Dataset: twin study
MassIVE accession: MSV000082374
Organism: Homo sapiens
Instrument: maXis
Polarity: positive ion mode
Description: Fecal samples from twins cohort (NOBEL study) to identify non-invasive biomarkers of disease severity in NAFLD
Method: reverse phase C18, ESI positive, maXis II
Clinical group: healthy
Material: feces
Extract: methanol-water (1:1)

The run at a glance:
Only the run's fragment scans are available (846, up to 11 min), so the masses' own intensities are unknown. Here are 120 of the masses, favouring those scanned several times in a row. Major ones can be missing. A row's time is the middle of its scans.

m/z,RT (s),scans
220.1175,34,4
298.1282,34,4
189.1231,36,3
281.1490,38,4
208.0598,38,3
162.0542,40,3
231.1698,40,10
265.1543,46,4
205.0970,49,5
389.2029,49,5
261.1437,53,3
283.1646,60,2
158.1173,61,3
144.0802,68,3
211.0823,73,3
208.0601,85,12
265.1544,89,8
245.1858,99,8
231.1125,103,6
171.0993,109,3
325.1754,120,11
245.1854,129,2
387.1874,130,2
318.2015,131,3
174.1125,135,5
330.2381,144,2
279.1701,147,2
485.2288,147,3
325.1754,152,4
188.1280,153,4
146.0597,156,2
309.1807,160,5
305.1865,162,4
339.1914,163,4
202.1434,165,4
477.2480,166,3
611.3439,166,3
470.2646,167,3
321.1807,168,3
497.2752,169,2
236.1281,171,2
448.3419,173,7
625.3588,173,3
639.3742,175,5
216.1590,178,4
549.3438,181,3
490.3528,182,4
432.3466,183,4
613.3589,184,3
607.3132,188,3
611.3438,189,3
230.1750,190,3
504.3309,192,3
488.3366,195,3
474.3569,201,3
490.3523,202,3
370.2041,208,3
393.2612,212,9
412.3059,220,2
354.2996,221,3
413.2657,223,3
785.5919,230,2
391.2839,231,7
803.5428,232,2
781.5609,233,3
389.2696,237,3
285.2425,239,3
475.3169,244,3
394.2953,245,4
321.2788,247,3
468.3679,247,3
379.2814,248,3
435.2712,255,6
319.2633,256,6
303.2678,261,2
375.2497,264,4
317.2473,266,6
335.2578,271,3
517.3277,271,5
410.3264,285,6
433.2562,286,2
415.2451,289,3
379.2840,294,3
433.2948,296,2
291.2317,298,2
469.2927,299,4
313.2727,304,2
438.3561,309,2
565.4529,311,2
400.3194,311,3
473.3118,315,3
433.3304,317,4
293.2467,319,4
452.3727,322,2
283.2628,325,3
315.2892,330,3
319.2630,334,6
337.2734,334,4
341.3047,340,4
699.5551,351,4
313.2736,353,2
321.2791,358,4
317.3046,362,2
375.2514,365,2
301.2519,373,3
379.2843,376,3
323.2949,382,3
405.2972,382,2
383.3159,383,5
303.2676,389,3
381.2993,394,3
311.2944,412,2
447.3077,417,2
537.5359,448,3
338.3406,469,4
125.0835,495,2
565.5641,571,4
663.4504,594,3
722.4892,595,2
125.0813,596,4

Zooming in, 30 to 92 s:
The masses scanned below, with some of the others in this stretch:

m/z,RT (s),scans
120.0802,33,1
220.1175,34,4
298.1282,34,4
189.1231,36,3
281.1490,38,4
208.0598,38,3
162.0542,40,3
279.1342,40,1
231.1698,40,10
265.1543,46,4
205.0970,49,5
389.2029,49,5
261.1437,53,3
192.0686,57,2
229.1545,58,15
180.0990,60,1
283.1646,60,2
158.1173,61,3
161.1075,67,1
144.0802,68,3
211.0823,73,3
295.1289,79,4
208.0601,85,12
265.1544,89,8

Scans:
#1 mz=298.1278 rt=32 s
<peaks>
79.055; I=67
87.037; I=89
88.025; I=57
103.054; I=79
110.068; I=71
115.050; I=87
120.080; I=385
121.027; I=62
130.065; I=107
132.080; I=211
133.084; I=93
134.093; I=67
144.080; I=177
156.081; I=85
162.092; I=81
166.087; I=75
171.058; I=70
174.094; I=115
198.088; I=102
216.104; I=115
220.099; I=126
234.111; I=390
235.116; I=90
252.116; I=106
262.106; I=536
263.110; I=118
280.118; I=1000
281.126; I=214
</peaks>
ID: C14H20NO6+; most likely C14H19NO6 as [M+H]+. No structure assigned. Likely class: Carboxylic acids and derivatives.
Chance of each structure for C14H19NO6 [M+H]+:
  O=C(O)C(Cc1ccccc1)NCC1(O)OCC(O)C1O (24%)
  O=C(O)C(Cc1ccccc1)NCC(=O)C(O)C(O)CO (19%)
  other (57%)
Peaks:
  79.055 = C6H7+
  103.054 = C8H7+
  120.080 = C8H10N+
  121.027 = C7H5O2+
  130.065 = C9H8N+
  132.080 = C9H10N+
  144.080 = C10H10N+
  156.081 = C11H10N+
  198.088 = C10H14O4+•
  234.111 = C13H16NO3+
  262.106 = C14H16NO4+
  280.118 = C14H18NO5+
  281.126 = C14H19NO5+•

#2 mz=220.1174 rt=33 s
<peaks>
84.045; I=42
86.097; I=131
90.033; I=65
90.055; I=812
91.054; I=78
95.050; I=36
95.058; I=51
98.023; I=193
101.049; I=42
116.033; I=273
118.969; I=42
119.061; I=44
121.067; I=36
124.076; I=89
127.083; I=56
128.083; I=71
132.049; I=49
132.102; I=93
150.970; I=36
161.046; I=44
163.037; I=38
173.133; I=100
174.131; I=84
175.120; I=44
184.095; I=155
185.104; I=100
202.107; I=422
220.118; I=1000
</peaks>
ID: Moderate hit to pantothenic acid, CC(C)(CO)C(O)C(=O)NCCC(=O)O; C9H17NO5 as [M+H]+. The formula is firmer than the structure. Compound class: Organic oxygen compounds / Organooxygen compounds.
Peaks:
  90.055 = C3H8NO2+
  98.023 = C4H4NO2+
  116.033 = C4H6NO3+
  124.076 = C7H10NO+
  184.095 = C9H14NO3+
  202.107 = C9H16NO4+
  220.118 = C9H18NO5+ precursor

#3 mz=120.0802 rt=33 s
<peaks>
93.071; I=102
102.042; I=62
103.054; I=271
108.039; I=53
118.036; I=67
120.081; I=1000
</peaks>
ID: Ion formula C8H10N+; adduct and structure open.
Peaks:
  93.071 = C7H9+
  103.054 = C8H7+
  120.081 = C8H10N+ precursor

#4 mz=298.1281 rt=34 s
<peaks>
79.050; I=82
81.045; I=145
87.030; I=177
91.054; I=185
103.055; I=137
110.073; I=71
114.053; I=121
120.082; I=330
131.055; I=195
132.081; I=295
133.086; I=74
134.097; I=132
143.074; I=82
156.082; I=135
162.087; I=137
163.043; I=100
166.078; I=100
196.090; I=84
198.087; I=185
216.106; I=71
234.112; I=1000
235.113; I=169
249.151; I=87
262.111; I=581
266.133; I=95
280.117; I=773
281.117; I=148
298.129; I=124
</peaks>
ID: C14H20NO6+; most likely C14H19NO6 as [M+H]+. No structure assigned.
Chance of each structure for C14H19NO6 [M+H]+:
  O=C(O)C(Cc1ccccc1)NCC1(O)OCC(O)C1O (24%)
  O=C(O)C(Cc1ccccc1)NCC(=O)C(O)C(O)CO (19%)
  other (57%)
Peaks:
  91.054 = C7H7+
  103.055 = C8H7+
  132.081 = C9H10N+
  134.097 = C9H12N+
  166.078 = C13H10+•
  198.087 = C10H14O4+•
  234.112 = C13H16NO3+
  280.117 = C14H18NO5+
  298.129 = C14H20NO6+ precursor

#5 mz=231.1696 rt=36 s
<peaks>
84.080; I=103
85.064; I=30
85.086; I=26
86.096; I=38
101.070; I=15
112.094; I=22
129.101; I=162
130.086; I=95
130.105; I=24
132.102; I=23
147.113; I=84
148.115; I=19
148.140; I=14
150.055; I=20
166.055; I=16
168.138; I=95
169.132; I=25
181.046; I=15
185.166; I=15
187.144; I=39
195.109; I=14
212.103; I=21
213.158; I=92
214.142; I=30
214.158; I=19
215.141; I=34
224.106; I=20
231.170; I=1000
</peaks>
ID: C11H23N2O3+; most likely C11H22N2O3 as [M+H]+. No structure assigned. Likely class: Carboxylic acids and derivatives.
Chance of each structure for C11H22N2O3 [M+H]+:
  6-amino-2-(3-methylbutanoylamino)hexanoic acid, CC(C)CC(=O)NC(CCCCN)C(=O)O (17%)
  2-amino-6-(pentanoylamino)hexanoic acid, CCCCC(=O)NCCCCC(N)C(=O)O (in silico) (5%)
  Lys-C5:0, CCCCC(=O)NC(CCCCN)C(=O)O (in silico) (4%)
  other (74%)
Peaks:
  84.080 = C5H10N+
  85.064 = C5H9O+
  86.096 = C5H12N+
  101.070 = C4H9N2O+
  129.101 = C6H13N2O+
  130.086 = C6H12NO2+
  132.102 = C6H14NO2+
  147.113 = C6H15N2O2+
  168.138 = C10H18NO+
  169.132 = C9H17N2O+
  187.144 = C9H19N2O2+
  213.158 = C11H21N2O2+
  231.170 = C11H23N2O3+ precursor

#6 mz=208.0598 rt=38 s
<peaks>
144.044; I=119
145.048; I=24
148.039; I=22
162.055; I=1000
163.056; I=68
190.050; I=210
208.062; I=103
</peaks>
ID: C10H10NO4+; most likely C10H9NO4 as [M+H]+. No structure assigned.
Chance of each structure for C10H9NO4 [M+H]+:
  2-(6-hydroxy-2-oxo-1,3-dihydroindol-3-yl)acetic acid, O=C(O)CC1C(=O)Nc2cc(O)ccc21 (8%)
  2-(7-hydroxy-2-oxo-1,3-dihydroindol-3-yl)acetic acid, O=C(O)CC1C(=O)Nc2c(O)cccc21 (7%)
  2-(5-hydroxy-2-oxo-1,3-dihydroindol-3-yl)acetic acid, O=C(O)CC1C(=O)Nc2ccc(O)cc21 (in silico) (5%)
  other (80%)
Peaks:
  144.044 = C9H6NO+
  162.055 = C9H8NO2+
  190.050 = C10H8NO3+
  208.062 = C10H10NO4+ precursor

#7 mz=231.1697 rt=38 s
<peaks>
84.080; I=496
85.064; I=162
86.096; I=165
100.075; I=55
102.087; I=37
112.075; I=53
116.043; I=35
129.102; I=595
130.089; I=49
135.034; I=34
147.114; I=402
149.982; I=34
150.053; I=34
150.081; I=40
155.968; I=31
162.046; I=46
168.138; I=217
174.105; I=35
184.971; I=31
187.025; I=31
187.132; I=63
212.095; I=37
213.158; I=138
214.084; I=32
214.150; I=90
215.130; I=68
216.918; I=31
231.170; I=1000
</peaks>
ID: C11H23N2O3+; most likely C11H22N2O3 as [M+H]+. No structure assigned.
Chance of each structure for C11H22N2O3 [M+H]+:
  6-amino-2-(3-methylbutanoylamino)hexanoic acid, CC(C)CC(=O)NC(CCCCN)C(=O)O (12%)
  Lys-C5:0, CCCCC(=O)NC(CCCCN)C(=O)O (in silico) (12%)
  2-amino-6-(pentanoylamino)hexanoic acid, CCCCC(=O)NCCCCC(N)C(=O)O (in silico) (3%)
  other (73%)
Peaks:
  84.080 = C5H10N+
  85.064 = C5H9O+
  86.096 = C5H12N+
  100.075 = C5H10NO+
  112.075 = C6H10NO+
  129.102 = C6H13N2O+
  168.138 = C10H18NO+
  187.132 = C10H19O3+
  213.158 = C11H21N2O2+
  231.170 = C11H23N2O3+ precursor

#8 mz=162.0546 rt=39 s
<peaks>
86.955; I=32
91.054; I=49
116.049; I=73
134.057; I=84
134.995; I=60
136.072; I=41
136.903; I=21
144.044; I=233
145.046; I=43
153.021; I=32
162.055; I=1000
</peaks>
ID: Ion formula C9H8NO2+; adduct and structure open. Possibly formed in the source.
Peaks:
  91.054 = C7H7+
  116.049 = C8H6N+
  144.044 = C9H6NO+
  162.055 = C9H8NO2+ precursor

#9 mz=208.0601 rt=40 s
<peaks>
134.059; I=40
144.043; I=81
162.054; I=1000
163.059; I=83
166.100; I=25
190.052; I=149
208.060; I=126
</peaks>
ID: C10H10NO4+; most likely C10H9NO4 as [M+H]+. No structure assigned.
Chance of each structure for C10H9NO4 [M+H]+:
  2-(6-hydroxy-2-oxo-1,3-dihydroindol-3-yl)acetic acid, O=C(O)CC1C(=O)Nc2cc(O)ccc21 (8%)
  2-(7-hydroxy-2-oxo-1,3-dihydroindol-3-yl)acetic acid, O=C(O)CC1C(=O)Nc2c(O)cccc21 (7%)
  2-(5-hydroxy-2-oxo-1,3-dihydroindol-3-yl)acetic acid, O=C(O)CC1C(=O)Nc2ccc(O)cc21 (in silico) (5%)
  other (80%)
Peaks:
  144.043 = C9H6NO+
  162.054 = C9H8NO2+
  208.060 = C10H10NO4+ precursor

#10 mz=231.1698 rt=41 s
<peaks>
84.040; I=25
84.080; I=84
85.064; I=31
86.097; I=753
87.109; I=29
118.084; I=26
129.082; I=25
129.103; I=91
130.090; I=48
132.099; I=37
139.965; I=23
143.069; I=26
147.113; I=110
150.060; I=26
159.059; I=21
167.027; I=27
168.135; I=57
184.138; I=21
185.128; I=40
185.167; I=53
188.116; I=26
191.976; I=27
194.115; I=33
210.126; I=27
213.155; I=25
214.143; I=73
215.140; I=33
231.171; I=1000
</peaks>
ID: C11H23N2O3+; most likely C11H22N2O3 as [M+H]+. No structure assigned. Likely class: Carboxylic acids and derivatives.
Peaks:
  84.080 = C5H10N+
  85.064 = C5H9O+
  86.097 = C5H12N+
  129.103 = C6H13N2O+
  147.113 = C6H15N2O2+
  185.128 = C9H17N2O2+
  214.143 = C11H20NO3+
  215.140 = C10H19N2O3+
  231.171 = C11H23N2O3+ precursor

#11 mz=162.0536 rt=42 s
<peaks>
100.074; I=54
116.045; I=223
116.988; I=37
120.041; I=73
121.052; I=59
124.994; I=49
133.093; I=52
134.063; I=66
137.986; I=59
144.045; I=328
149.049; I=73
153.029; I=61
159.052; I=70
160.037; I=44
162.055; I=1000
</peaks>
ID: Best ion formula, uncertain: C9H8NO2+. A better scan would help confirm this.

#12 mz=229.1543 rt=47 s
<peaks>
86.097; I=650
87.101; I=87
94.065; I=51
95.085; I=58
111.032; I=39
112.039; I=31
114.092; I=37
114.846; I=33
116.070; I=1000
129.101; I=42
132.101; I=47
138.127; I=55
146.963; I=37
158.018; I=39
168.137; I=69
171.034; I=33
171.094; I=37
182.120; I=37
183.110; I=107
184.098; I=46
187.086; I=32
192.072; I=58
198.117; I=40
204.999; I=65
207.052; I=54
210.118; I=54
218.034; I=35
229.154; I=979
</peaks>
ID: C11H21N2O3+; most likely C11H20N2O3 as [M+H]+. No structure assigned. Likely class: Carboxylic acids and derivatives.
Chance of each structure for C11H20N2O3 [M+H]+:
  H-Ile-Pro-OH, CCC(C)C(N)C(=O)N1CCCC1C(=O)O (19%)
  Leucylproline, CC(C)CC(N)C(=O)N1CCCC1C(=O)O (14%)
  other (67%)
Peaks:
  86.097 = C5H12N+
  94.065 = C6H8N+
  95.085 = C7H11+
  116.070 = C5H10NO2+
  129.101 = C6H13N2O+
  132.101 = C6H14NO2+
  138.127 = C9H16N+
  168.137 = C10H18NO+
  229.154 = C11H21N2O3+ precursor

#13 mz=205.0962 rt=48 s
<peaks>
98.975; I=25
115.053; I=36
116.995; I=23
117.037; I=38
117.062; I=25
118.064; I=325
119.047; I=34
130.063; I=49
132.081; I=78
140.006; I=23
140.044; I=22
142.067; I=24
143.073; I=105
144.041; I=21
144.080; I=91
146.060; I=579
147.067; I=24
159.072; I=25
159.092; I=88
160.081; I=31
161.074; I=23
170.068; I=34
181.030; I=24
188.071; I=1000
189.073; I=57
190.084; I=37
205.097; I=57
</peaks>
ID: Level 2: Tryptophan | C11H12N2O2 | [M+H]+ | NC(Cc1c[nH]c2ccccc12)C(=O)O The isomer O=C(O)CNCc1c[nH]c2ccccc12 fits about as well.
Peaks:
  115.053 = C9H7+
  118.064 = C8H8N+
  132.081 = C9H10N+
  143.073 = C10H9N+•
  144.080 = C10H10N+
  146.060 = C9H8NO+
  159.092 = C10H11N2+
  188.071 = C11H10NO2+
  205.097 = C11H13N2O2+ precursor

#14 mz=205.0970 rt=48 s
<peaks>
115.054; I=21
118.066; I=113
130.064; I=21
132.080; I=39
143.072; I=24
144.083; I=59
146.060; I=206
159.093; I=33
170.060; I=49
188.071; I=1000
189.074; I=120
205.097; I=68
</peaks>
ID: C11H12N2O2, seen as [M+H]+. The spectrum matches Tryptophan, NC(Cc1c[nH]c2ccccc12)C(=O)O (MSI level 2). Alternative with the same formula: O=C(O)CNCc1c[nH]c2ccccc12.
Peaks:
  115.054 = C9H7+
  118.066 = C8H8N+
  130.064 = C9H8N+
  132.080 = C9H10N+
  146.060 = C9H8NO+
  170.060 = C11H8NO+
  188.071 = C11H10NO2+
  205.097 = C11H13N2O2+ precursor

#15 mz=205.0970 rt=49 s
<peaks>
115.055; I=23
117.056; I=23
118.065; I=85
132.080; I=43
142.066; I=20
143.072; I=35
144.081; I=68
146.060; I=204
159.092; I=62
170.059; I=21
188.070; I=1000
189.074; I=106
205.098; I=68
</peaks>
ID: [M+H]+ of Tryptophan (C11H12N2O2); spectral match. NC(Cc1c[nH]c2ccccc12)C(=O)O The spectrum does not separate it from O=C(O)CNCc1c[nH]c2ccccc12. (Organoheterocyclic compounds / Indoles and derivatives).
Peaks:
  118.065 = C8H8N+
  132.080 = C9H10N+
  144.081 = C10H10N+
  146.060 = C9H8NO+
  159.092 = C10H11N2+
  170.059 = C11H8NO+
  188.070 = C11H10NO2+
  205.098 = C11H13N2O2+ precursor

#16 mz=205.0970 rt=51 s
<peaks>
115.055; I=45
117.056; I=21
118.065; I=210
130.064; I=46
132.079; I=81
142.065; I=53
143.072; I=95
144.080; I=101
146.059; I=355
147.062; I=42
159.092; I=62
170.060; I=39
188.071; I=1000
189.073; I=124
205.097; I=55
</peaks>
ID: Putatively Tryptophan (C11H12N2O2, [M+H]+): NC(Cc1c[nH]c2ccccc12)C(=O)O Alternative with the same formula: O=C(O)CNCc1c[nH]c2ccccc12. Belongs to Organoheterocyclic compounds > Indoles and derivatives.
Peaks:
  118.065 = C8H8N+
  130.064 = C9H8N+
  142.065 = C10H8N+
  144.080 = C10H10N+
  146.059 = C9H8NO+
  170.060 = C11H8NO+
  188.071 = C11H10NO2+
  205.097 = C11H13N2O2+ precursor

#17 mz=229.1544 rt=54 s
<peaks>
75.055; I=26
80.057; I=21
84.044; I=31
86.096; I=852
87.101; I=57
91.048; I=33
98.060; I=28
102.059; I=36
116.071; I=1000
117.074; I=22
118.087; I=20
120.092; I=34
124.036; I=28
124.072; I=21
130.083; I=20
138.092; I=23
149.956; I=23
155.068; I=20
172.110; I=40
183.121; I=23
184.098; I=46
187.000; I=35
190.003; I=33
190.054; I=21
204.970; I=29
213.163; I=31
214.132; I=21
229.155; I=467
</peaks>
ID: C11H21N2O3+; most likely C11H20N2O3 as [M+H]+. No structure assigned. Likely class: Carboxylic acids and derivatives.
Chance of each structure for C11H20N2O3 [M+H]+:
  H-Ile-Pro-OH, CCC(C)C(N)C(=O)N1CCCC1C(=O)O (18%)
  Leucylproline, CC(C)CC(N)C(=O)N1CCCC1C(=O)O (14%)
  other (68%)
Peaks:
  86.096 = C5H12N+
  116.071 = C5H10NO2+
  229.155 = C11H21N2O3+ precursor

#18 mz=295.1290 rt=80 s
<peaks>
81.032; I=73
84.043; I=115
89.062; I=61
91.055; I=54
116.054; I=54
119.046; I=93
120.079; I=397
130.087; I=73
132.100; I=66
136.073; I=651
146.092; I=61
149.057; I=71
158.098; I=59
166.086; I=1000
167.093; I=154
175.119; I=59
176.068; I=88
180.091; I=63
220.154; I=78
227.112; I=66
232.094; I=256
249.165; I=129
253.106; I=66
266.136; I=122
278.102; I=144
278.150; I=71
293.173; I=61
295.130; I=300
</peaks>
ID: Best structure, with high confidence: Glutamylphenylalanine, NC(CCC(=O)NC(Cc1ccccc1)C(=O)O)C(=O)O (C14H18N2O5, [M+H]+).
Chance of each structure for C14H18N2O5 [M+H]+:
  Glutamylphenylalanine, NC(CCC(=O)NC(Cc1ccccc1)C(=O)O)C(=O)O (100%)
  other (0%)
Peaks:
  84.043 = C4H6NO+
  91.055 = C7H7+ benzyl/tropylium
  130.087 = C6H12NO2+
  132.100 = C6H14NO2+
  166.086 = C9H12NO2+ (*NC(Cc1ccccc1)C(=O)O)
  167.093 = C9H13NO2+•
  253.106 = C13H17O5+
  278.102 = C14H16NO5+
  295.130 = C14H19N2O5+ precursor

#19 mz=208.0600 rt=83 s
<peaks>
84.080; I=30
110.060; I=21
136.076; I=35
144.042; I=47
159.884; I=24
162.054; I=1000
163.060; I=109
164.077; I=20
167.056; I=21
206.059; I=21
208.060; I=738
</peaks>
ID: C10H10NO4+; most likely C10H9NO4 as [M+H]+. No structure assigned. Likely class: Indoles and derivatives.
Chance of each structure for C10H9NO4 [M+H]+:
  2-(7-hydroxy-2-oxo-1,3-dihydroindol-3-yl)acetic acid, O=C(O)CC1C(=O)Nc2c(O)cccc21 (14%)
  2-(6-hydroxy-2-oxo-1,3-dihydroindol-3-yl)acetic acid, O=C(O)CC1C(=O)Nc2cc(O)ccc21 (5%)
  2-(5-hydroxy-2-oxo-1,3-dihydroindol-3-yl)acetic acid, O=C(O)CC1C(=O)Nc2ccc(O)cc21 (in silico) (3%)
  other (78%)
Peaks:
  162.054 = C9H8NO2+
  208.060 = C10H10NO4+ precursor

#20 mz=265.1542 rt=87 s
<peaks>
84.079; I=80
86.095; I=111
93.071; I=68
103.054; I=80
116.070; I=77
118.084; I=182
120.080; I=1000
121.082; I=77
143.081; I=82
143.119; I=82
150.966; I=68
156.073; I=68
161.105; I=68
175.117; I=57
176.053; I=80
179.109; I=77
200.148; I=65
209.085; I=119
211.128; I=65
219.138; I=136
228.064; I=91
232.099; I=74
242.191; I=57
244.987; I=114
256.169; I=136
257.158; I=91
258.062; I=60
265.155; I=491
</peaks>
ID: C14H21N2O3+; most likely C14H20N2O3 as [M+H]+. No structure assigned. Likely class: Carboxylic acids and derivatives.
Peaks:
  86.095 = C5H12N+
  93.071 = C7H9+
  103.054 = C8H7+
  116.070 = C5H10NO2+
  120.080 = C8H10N+
  143.081 = C6H11N2O2+
  265.155 = C14H21N2O3+ precursor

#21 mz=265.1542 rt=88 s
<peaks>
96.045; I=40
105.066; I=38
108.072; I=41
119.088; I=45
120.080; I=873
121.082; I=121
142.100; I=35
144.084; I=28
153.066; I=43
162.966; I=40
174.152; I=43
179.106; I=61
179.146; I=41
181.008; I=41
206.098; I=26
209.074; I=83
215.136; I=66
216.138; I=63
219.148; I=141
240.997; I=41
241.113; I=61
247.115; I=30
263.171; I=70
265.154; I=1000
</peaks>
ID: C14H21N2O3+; most likely C14H20N2O3 as [M+H]+. No structure assigned.
Chance of each structure for C14H20N2O3 [M+H]+:
  Phenylalanylvaline, CC(C)C(NC(=O)C(N)Cc1ccccc1)C(=O)O (31%)
  other (69%)
Peaks:
  96.045 = C5H6NO+
  105.066 = C3H9N2O2+
  120.080 = C8H10N+
  153.066 = C7H9N2O2+
  179.106 = C11H15O2+
  219.148 = C13H19N2O+
  265.154 = C14H21N2O3+ precursor

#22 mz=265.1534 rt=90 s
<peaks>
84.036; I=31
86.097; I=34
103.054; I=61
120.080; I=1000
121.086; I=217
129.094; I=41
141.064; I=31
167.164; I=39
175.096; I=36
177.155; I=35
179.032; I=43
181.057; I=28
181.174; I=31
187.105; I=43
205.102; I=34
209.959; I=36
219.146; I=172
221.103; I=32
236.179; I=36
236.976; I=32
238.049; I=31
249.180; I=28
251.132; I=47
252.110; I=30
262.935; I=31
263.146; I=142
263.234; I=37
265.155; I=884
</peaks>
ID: C14H21N2O3+; most likely C14H20N2O3 as [M+H]+. No structure assigned. Likely class: Carboxylic acids and derivatives.
Chance of each structure for C14H20N2O3 [M+H]+:
  Phenylalanylvaline, CC(C)C(NC(=O)C(N)Cc1ccccc1)C(=O)O (34%)
  other (66%)
Peaks:
  103.054 = C8H7+
  120.080 = C8H10N+
  265.155 = C14H21N2O3+ precursor

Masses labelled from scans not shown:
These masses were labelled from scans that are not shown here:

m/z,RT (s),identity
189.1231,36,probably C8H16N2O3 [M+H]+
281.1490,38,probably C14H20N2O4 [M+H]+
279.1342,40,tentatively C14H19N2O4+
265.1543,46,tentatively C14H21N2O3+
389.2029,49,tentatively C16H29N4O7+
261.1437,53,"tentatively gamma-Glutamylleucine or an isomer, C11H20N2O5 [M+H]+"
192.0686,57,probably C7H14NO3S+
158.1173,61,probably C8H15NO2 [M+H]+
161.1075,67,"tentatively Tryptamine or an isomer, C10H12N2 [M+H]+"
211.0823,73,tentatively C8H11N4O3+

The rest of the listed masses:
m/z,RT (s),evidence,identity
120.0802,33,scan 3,C8H10N+
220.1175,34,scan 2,"tentatively pantothenic acid or an isomer, C9H17NO5 [M+H]+"
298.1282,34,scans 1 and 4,probably C14H19NO6 [M+H]+
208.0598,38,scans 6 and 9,probably C10H9NO4 [M+H]+
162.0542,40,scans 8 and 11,probably C9H8NO2+
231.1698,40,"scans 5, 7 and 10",probably C11H22N2O3 [M+H]+
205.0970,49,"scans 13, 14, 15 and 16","putatively Tryptophan or an isomer, C11H12N2O2 [M+H]+"
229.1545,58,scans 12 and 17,probably C11H20N2O3 [M+H]+
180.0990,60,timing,probably [M+Na]+ of the molecule that gives 158.1173 (C8H15NO2)
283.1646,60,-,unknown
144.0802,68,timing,probably [M+H-NH3]+ of the molecule that gives 161.1075 (tentatively Tryptamine or an isomer)
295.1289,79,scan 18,"Glutamylphenylalanine, C14H18N2O5 [M+H]+"
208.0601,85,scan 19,probably C10H9NO4 [M+H]+
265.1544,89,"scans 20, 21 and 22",probably C14H20N2O3 [M+H]+

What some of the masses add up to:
- At 61 s, 2 masses probably come from one molecule, C8H15NO2: 158.1173 [M+H]+ and 180.0990 [M+Na]+.
- At 67 s, 2 masses probably come from one molecule, tentatively Tryptamine or an isomer (C10H12N2): 161.1075 [M+H]+ and 144.0802 [M+H-NH3]+.